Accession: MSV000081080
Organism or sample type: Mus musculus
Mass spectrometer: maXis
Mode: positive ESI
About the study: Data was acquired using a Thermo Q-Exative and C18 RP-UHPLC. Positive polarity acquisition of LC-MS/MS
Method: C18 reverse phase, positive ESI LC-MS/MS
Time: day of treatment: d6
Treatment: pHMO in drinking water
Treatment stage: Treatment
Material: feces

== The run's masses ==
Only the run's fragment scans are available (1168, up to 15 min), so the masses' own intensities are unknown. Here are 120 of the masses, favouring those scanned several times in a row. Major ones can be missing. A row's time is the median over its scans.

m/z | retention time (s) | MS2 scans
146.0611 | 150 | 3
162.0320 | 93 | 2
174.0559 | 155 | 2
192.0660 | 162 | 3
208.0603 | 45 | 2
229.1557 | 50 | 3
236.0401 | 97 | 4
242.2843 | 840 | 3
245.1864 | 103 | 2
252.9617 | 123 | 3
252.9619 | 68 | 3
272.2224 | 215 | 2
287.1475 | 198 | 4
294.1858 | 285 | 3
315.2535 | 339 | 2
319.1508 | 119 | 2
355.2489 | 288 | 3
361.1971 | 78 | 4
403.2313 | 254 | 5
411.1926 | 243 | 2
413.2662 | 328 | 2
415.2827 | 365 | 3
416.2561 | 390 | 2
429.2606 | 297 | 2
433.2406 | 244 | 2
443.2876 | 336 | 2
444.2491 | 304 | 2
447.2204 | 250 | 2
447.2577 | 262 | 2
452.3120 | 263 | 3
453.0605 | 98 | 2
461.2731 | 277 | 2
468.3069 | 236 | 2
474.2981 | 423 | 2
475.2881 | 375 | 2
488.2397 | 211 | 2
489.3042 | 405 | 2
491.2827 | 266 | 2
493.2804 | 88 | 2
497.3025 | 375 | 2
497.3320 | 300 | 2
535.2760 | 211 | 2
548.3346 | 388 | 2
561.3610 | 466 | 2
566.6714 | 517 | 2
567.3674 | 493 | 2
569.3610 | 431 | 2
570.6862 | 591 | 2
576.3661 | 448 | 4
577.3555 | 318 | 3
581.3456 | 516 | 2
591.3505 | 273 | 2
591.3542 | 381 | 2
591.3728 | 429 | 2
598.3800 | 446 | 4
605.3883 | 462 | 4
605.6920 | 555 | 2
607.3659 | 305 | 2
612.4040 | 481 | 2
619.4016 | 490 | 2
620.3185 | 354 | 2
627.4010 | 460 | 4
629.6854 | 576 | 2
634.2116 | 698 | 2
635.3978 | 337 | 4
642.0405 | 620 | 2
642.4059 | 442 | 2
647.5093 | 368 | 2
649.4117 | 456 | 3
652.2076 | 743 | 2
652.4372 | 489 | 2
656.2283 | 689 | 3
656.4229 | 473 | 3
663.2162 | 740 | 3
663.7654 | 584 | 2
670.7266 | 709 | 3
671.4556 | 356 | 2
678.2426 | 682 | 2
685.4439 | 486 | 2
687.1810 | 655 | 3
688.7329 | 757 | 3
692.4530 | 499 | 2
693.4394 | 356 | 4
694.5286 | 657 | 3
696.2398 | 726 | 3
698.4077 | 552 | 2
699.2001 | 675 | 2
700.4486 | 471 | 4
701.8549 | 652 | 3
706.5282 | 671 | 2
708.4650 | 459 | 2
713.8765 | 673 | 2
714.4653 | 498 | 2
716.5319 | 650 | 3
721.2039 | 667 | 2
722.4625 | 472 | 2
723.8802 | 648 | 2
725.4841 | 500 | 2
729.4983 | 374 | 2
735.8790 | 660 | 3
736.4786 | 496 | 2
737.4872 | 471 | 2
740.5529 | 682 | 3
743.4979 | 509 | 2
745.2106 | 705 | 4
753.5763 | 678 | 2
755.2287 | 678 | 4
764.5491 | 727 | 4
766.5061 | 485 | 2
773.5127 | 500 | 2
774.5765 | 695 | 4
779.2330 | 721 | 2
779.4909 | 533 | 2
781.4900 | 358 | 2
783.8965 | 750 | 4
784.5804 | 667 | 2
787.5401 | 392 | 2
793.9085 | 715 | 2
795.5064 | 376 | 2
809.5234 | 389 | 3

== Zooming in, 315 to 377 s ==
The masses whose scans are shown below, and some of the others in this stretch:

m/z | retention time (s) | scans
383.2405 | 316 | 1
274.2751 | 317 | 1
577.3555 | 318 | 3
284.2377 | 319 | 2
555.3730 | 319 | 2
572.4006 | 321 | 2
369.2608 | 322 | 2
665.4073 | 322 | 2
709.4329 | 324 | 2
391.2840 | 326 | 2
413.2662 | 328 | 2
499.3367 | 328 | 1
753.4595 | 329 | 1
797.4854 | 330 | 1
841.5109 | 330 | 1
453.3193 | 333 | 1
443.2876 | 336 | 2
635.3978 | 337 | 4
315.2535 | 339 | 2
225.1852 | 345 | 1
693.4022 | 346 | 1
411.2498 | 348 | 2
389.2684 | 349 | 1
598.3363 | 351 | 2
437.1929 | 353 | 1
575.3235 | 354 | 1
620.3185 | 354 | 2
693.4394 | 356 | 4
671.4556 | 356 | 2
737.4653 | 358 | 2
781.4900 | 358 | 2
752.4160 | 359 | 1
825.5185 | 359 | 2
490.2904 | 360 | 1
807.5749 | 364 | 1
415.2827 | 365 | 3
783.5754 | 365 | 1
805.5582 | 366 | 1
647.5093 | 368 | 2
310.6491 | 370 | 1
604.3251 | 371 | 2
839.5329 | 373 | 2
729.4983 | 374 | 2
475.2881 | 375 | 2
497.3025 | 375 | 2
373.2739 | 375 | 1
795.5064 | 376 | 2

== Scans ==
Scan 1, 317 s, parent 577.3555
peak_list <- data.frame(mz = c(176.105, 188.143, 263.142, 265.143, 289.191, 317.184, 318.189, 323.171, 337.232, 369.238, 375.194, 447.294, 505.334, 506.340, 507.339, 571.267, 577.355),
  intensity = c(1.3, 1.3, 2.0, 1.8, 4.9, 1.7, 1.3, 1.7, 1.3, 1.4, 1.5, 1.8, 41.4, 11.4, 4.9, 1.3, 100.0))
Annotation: Ion formula probably C40H46N2Na+. This ion alone may not settle the call.

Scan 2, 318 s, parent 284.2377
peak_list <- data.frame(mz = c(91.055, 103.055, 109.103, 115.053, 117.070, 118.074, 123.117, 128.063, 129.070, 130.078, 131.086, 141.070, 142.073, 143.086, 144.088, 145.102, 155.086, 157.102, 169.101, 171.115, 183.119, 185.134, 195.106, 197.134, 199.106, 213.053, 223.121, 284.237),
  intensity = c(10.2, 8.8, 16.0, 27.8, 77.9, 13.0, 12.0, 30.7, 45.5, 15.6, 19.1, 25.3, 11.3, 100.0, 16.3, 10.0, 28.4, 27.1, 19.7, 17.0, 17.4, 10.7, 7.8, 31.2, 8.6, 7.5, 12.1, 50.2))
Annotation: Ion formula C20H30N+; adduct and structure open. Estimated probability 1.00.
Peak formulas, by exact mass: 284.237 C20H30N+ (precursor); 197.134 C15H17+ (loss of C5H13N); 185.134 C14H17+ (loss of C6H13N); 169.101 C13H13+; 157.102 C12H13+; 155.086 C12H11+; 145.102 C11H13+; 143.086 C11H11+; 141.070 C11H9+; 131.086 C10H11+; 129.070 C10H9+; 123.117 C9H15+; 117.070 C9H9+; 115.053 C9H7+; 103.055 C8H7+; 91.055 C7H7+

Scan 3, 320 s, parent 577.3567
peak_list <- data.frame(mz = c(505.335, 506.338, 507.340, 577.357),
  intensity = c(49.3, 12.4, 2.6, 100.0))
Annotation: Ion formula probably C40H46N2Na+. This ion alone may not settle the call.

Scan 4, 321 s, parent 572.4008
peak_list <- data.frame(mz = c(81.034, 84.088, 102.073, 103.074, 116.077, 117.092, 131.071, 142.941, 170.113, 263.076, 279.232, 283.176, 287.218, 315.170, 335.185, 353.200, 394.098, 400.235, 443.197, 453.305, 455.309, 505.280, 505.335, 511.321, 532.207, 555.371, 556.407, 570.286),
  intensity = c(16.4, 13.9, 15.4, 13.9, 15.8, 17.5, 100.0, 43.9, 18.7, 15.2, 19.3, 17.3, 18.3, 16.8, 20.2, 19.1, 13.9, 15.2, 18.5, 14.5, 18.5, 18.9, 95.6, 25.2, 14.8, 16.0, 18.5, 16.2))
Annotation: Fragments with one fitting formula: 117.092 C6H13O2+. No formula scored well. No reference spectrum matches.

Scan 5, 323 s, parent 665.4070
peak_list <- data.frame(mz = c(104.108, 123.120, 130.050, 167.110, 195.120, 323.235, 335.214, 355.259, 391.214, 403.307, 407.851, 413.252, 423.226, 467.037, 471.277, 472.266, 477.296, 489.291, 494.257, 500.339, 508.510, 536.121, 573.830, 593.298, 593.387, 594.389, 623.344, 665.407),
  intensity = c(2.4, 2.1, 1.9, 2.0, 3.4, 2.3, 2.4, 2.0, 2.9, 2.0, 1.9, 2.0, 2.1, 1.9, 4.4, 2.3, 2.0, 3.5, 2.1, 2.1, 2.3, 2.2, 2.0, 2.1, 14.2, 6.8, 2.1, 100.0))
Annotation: Fragments with one fitting formula: 130.050 C5H8NO3+, 104.108 C5H14NO+. Often a marker: 104.108 (choline); isomers are possible. No formula scored well. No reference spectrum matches.

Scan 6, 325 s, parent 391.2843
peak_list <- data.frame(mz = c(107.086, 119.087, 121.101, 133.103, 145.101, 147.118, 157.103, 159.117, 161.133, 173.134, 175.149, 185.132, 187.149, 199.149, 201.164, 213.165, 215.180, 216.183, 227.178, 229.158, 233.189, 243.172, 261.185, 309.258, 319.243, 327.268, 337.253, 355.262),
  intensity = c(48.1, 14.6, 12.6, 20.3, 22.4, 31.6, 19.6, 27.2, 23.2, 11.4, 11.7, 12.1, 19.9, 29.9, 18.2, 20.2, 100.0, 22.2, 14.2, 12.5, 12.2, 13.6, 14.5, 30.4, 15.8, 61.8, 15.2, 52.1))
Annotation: [M+H]+, C24H38O4, CC(CCC(=O)O)C1CCC2C3CCC4CC(O)CCC4(C)C3CC(=O)C12C, 12-Ketolithocholic acid [level 2]. Class: Lipids and lipid-like molecules > Steroids and steroid derivatives.
Peak formulas, by exact mass: 355.262 C24H35O2+ (loss of 2 H2O); 337.253 C24H33O+ (loss of 3 H2O); 327.268 C23H35O+ (loss of CH2O2 + H2O); 319.243 C24H31+; 309.258 C23H33+; 261.185 C17H25O2+; 229.158 C16H21O+; 227.178 C17H23+; 215.180 C16H23+; 213.165 C16H21+; 201.164 C15H21+; 199.149 C15H19+; 187.149 C14H19+; 185.132 C14H17+; 175.149 C13H19+; 173.134 C13H17+; 161.133 C12H17+; 159.117 C12H15+; 147.118 C11H15+; 145.101 C11H13+; 133.103 C10H13+; 121.101 C9H13+; 119.087 C9H11+; 107.086 C8H11+

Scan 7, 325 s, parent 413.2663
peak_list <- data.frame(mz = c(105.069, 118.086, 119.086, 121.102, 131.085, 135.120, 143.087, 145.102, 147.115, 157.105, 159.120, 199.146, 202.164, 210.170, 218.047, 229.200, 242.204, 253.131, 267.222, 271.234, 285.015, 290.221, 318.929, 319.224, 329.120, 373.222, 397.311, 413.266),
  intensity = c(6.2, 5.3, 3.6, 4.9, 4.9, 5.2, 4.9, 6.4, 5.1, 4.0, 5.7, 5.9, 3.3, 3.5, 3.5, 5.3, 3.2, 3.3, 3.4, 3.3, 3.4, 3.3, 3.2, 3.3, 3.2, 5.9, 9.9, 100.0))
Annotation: Appears at about the same time as scan 6, and together they fit one molecule, C24H38O4, as [M+H]+ there and [M+Na]+ here. That would make the ion C24H38NaO4+.

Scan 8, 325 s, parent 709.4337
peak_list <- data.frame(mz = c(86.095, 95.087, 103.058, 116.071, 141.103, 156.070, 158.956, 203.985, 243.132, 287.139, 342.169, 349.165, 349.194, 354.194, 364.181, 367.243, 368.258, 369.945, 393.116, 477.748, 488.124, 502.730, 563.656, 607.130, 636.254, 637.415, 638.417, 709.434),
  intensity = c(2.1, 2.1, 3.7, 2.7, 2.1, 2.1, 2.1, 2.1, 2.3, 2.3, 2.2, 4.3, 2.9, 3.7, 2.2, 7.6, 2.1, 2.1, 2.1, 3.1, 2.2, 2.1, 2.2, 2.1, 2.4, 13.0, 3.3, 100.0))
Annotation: Fragments with one fitting formula: 141.103 C7H13N2O+, 116.071 C5H10NO2+. No formula scored well. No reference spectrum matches.

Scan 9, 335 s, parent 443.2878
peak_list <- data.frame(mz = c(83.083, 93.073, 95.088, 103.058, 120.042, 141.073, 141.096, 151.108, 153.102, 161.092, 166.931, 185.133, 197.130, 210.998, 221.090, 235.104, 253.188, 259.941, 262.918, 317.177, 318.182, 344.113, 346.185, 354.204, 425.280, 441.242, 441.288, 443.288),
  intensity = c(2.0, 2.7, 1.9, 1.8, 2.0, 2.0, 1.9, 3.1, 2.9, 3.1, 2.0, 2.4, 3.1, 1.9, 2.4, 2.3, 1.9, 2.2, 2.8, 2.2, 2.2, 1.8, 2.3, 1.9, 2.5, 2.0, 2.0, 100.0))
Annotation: Ion formula probably C24H40N2NaO4+. This scan alone may not settle the call.

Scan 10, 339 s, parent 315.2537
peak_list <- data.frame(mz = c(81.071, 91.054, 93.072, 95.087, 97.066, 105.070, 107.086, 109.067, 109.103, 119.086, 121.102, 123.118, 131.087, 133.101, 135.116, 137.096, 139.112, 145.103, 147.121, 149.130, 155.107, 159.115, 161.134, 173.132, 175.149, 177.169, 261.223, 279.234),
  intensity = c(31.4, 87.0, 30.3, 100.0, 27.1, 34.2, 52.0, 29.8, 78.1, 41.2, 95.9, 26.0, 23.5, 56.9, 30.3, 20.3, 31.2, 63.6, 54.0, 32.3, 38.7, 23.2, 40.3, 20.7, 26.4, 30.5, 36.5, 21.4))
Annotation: Ion C18H35O4+, likely [M+H]+ of C18H34O4; structure open. Estimated probability 0.85.
Chance of each structure for C18H34O4 [M+H]+: 18-hydroxy-(9,10)-epoxy-octadecanoate, O=C(O)CCCCCCCC1OC1CCCCCCCCO 0.11; none of these 0.89
Peak formulas, by exact mass: 279.234 C18H31O2+ (loss of 2 H2O); 261.223 C18H29O+ (loss of 3 H2O); 173.132 C13H17+; 161.134 C12H17+; 155.107 C9H15O2+; 145.103 C11H13+; 139.112 C9H15O+; 137.096 C9H13O+; 133.101 C10H13+; 131.087 C10H11+; 123.118 C9H15+; 121.102 C9H13+; 119.086 C9H11+; 109.103 C8H13+; 107.086 C8H11+; 105.070 C8H9+; 97.066 C6H9O+; 91.054 C7H7+; 81.071 C6H9+

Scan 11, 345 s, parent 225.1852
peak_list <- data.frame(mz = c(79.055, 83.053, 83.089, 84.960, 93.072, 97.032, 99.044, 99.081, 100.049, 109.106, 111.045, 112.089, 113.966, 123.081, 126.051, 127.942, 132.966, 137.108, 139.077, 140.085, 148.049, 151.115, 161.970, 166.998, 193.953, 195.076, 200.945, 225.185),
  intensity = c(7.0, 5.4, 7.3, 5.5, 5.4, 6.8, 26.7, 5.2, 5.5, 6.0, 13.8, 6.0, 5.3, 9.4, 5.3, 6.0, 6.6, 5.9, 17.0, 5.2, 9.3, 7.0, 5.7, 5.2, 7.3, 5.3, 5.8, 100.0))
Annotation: Ion formula probably C14H25O2+.

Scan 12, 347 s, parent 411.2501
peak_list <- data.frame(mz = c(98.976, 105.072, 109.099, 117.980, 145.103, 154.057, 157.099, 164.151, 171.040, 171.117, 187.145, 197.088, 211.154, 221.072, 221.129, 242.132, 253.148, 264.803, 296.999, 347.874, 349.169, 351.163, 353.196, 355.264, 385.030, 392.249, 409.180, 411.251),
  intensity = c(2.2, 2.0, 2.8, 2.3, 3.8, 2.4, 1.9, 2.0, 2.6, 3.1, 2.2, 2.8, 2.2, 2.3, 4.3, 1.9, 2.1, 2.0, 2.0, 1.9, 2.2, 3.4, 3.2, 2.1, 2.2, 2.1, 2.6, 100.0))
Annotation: Ion formula C24H36NaO4+; adduct and structure open. This scan alone may not settle the call.

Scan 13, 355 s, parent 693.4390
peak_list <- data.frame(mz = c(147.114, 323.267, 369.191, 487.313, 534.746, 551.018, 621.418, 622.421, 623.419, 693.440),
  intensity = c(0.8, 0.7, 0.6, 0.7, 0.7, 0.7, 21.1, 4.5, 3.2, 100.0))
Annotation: Ion formula probably C33H66NaO13+. This ion alone may not settle the call. Estimated probability 0.72.

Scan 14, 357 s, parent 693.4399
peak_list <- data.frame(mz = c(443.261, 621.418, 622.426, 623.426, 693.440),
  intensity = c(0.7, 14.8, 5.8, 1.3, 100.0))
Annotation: Ion formula probably C33H66NaO13+. This ion alone may not settle the call. Estimated probability 0.74.
Peak formulas, by exact mass: 693.440 C33H66NaO13+ (precursor); 443.261 C21H40NaO8+

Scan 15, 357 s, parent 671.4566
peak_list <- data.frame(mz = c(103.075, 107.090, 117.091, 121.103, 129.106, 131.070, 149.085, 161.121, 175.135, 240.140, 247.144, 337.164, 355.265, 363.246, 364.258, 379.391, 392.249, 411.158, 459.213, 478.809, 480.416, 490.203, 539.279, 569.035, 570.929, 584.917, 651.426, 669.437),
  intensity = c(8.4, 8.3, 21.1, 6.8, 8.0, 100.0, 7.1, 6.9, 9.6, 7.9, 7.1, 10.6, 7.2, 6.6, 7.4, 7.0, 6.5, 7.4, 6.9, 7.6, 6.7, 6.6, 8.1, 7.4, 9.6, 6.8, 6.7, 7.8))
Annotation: Ion formula probably C33H67O13+. This scan alone may not settle the call. Estimated probability 0.75.
Chance of each structure for C33H66O13 [M+H]+: CC(O)COC(C)COC(C)COC(C)COC(C)COC(C)COC(C)COC(C)COC(C)COC(C)COCCC(=O)O 0.25; none of these 0.75
Peak formulas, by exact mass: 355.265 C24H35O2+; 337.164 C18H25O6+; 175.135 C9H19O3+; 131.070 C6H11O3+; 117.091 C6H13O2+; 103.075 C5H11O2+

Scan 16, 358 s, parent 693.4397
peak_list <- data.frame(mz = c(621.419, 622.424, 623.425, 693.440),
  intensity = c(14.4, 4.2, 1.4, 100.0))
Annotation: Ion formula probably C33H66NaO13+. This ion alone may not settle the call. Estimated probability 0.77.

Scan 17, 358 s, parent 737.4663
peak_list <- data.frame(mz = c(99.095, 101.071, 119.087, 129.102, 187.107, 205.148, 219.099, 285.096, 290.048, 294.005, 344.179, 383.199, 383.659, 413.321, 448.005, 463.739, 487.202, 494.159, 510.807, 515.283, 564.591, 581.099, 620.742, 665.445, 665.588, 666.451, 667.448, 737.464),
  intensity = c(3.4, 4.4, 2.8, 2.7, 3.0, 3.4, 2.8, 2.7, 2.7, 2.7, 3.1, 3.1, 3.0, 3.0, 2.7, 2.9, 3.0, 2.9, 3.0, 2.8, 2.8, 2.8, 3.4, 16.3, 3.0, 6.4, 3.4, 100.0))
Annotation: Fragments with one fitting formula: 119.087 C9H11+, 101.071 C4H9N2O+. No formula scored well. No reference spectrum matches.

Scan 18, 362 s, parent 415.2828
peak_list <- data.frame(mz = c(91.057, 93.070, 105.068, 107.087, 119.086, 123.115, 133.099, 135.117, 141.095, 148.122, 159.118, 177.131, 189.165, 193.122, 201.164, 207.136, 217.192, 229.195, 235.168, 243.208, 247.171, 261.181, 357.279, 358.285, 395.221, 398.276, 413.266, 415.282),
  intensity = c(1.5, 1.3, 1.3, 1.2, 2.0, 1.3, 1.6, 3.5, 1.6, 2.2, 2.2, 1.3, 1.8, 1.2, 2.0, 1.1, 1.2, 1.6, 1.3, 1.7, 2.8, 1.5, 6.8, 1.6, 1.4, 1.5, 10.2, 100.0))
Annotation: Ion formula C24H40NaO4+; adduct and structure open. Estimated probability 1.00. Likely class: Steroids and steroid derivatives.
Peak formulas, by exact mass: 415.282 C24H40NaO4+ (precursor); 247.171 C16H23O2+; 207.136 C11H20NaO2+; 201.164 C15H21+; 189.165 C14H21+; 159.118 C12H15+; 135.117 C10H15+; 119.086 C9H11+; 93.070 C7H9+

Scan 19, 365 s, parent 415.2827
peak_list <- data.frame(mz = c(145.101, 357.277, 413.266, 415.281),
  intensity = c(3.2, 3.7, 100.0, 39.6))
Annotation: Ion formula C24H40NaO4+; adduct and structure open.

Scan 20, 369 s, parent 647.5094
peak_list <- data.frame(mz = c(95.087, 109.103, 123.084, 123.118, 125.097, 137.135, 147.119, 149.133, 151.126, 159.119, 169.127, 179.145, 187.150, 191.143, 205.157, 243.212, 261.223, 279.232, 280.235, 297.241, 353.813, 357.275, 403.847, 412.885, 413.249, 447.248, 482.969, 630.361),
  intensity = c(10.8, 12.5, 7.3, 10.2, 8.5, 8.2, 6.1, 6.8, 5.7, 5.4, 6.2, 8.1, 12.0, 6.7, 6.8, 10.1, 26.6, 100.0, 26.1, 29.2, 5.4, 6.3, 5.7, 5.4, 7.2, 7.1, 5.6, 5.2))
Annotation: Ion formula probably C36H71O9+. Estimated probability 0.52.
Chance of each structure for C36H70O9 [M+H]+: O=C(O)CCCCCCCC(O)C(O)CCCCCCCCOC(=O)CCCCCCCC(O)C(O)CCCCCCCCO 0.34; none of these 0.66
Peak formulas, by exact mass: 279.232 C18H31O2+; 261.223 C18H29O+; 243.212 C18H27+; 191.143 C13H19O+; 149.133 C11H17+; 125.097 C8H13O+; 123.118 C9H15+; 109.103 C8H13+; 95.087 C7H11+

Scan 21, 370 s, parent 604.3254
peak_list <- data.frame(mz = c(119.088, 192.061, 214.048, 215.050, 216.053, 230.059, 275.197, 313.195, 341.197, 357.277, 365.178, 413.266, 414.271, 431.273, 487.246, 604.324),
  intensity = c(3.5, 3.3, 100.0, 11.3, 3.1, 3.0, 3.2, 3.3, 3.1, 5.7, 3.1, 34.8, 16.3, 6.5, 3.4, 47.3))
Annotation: Ion formula probably C34H47NNaO7+. Estimated probability 0.64.
Chance of each structure for C34H47NO7 [M+Na]+: CC(CCC(=O)O)C1CCC2C3C(O)CC4CC(OC(=O)CC5C(=O)Nc6ccccc65)CCC4(C)C3CC(O)C12C (in silico) 0.23; none of these 0.77
Peak formulas, by exact mass: 604.324 C34H47NNaO7+ (precursor); 214.048 C10H9NNaO3+

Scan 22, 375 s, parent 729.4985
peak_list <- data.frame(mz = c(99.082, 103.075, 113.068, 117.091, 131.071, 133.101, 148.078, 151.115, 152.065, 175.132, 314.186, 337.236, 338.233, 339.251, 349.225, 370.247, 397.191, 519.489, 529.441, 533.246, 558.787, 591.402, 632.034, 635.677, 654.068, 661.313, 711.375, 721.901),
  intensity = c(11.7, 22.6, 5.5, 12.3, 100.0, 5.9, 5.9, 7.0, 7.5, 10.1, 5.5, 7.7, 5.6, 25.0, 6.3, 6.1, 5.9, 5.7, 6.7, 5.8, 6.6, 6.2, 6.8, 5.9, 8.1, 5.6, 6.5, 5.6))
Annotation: Ion formula probably C36H73O14+. Estimated probability 0.54.
Peak formulas, by exact mass: 349.225 C17H33O7+; 339.251 C20H35O4+; 337.236 C20H33O4+; 175.132 C9H19O3+; 133.101 C10H13+; 131.071 C6H11O3+; 117.091 C6H13O2+; 103.075 C5H11O2+

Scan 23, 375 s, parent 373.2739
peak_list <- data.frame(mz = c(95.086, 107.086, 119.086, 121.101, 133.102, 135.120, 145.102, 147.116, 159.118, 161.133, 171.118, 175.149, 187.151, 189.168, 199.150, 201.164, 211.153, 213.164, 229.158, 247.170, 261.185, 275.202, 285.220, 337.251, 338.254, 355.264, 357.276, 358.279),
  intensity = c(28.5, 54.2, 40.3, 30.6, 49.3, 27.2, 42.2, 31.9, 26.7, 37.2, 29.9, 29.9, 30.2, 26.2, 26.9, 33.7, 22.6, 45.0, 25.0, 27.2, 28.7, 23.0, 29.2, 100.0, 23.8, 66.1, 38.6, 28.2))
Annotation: Ion formula C24H37O3+; adduct and structure open. Estimated probability 0.99. Likely class: Steroids and steroid derivatives.
Peak formulas, by exact mass: 355.264 C24H35O2+ (loss of H2O); 337.251 C24H33O+ (loss of 2 H2O); 285.220 C20H29O+ (loss of C4H8O2); 275.202 C18H27O2+ (loss of C6H10O); 261.185 C17H25O2+; 247.170 C16H23O2+; 229.158 C16H21O+; 213.164 C16H21+; 201.164 C15H21+; 199.150 C15H19+; 175.149 C13H19+; 171.118 C13H15+; 161.133 C12H17+; 159.118 C12H15+; 147.116 C11H15+; 145.102 C11H13+; 133.102 C10H13+; 121.101 C9H13+; 119.086 C9H11+; 107.086 C8H11+; 95.086 C7H11+

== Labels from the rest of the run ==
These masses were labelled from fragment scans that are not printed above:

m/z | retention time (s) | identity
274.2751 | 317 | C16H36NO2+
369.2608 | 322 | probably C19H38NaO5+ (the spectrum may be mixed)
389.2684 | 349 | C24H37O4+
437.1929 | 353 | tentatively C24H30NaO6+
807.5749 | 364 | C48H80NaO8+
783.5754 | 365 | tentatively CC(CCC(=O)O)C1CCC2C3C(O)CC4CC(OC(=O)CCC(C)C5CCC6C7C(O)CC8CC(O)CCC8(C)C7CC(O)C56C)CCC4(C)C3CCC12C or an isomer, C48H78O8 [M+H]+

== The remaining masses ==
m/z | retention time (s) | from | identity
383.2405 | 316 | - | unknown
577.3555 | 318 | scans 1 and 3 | tentatively C40H46N2Na+
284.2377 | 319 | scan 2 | C20H30N+
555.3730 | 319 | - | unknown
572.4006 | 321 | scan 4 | unknown
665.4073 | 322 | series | probably an ethoxylated polymer, one of a series with steps of C2H4O
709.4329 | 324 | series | probably an ethoxylated polymer, one of a series with steps of C2H4O
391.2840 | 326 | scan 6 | putatively 12-Ketolithocholic acid, C24H38O4 [M+H]+
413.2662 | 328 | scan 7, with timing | probably [M+Na]+ of the molecule that gives 391.2840 (putatively 12-Ketolithocholic acid)
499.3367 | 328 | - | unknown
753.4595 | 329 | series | probably an ethoxylated polymer, one of a series with steps of C2H4O
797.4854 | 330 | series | probably an ethoxylated polymer, one of a series with steps of C2H4O
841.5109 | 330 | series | probably an ethoxylated polymer, one of a series with steps of C2H4O
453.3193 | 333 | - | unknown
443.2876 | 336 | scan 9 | tentatively C24H40N2NaO4+
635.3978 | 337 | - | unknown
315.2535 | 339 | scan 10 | probably C18H34O4 [M+H]+
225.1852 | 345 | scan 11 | tentatively C14H25O2+
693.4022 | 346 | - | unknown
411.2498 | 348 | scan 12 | probably C24H36NaO4+
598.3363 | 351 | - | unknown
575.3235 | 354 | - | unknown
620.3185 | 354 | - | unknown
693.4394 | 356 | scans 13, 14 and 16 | tentatively C33H66NaO13+
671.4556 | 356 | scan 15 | tentatively C33H67O13+
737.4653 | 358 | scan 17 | unknown
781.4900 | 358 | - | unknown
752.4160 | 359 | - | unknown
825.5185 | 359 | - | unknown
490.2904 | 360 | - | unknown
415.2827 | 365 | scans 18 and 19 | C24H40NaO4+
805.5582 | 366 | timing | probably [M+Na]+ of the molecule that gives 783.5754 (C48H78O8)
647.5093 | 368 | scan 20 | tentatively C36H71O9+
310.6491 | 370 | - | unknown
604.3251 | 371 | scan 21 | tentatively C34H47NNaO7+
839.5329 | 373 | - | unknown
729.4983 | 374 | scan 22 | tentatively C36H73O14+
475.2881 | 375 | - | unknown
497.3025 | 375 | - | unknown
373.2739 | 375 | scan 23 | C24H37O3+
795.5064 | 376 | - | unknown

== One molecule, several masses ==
- At 326 s, 2 masses probably come from one molecule, putatively 12-Ketolithocholic acid (C24H38O4): 391.2840 [M+H]+ and 413.2662 [M+Na]+.
- At 365 s, 2 masses probably come from one molecule, tentatively CC(CCC(=O)O)C1CCC2C3C(O)CC4CC(OC(=O)CCC(C)C5CCC6C7C(O)CC8CC(O)CCC8(C)C7CC(O)C56C)CCC4(C)C3CCC12C or an isomer (C48H78O8): 783.5754 [M+H]+ and 805.5582 [M+Na]+.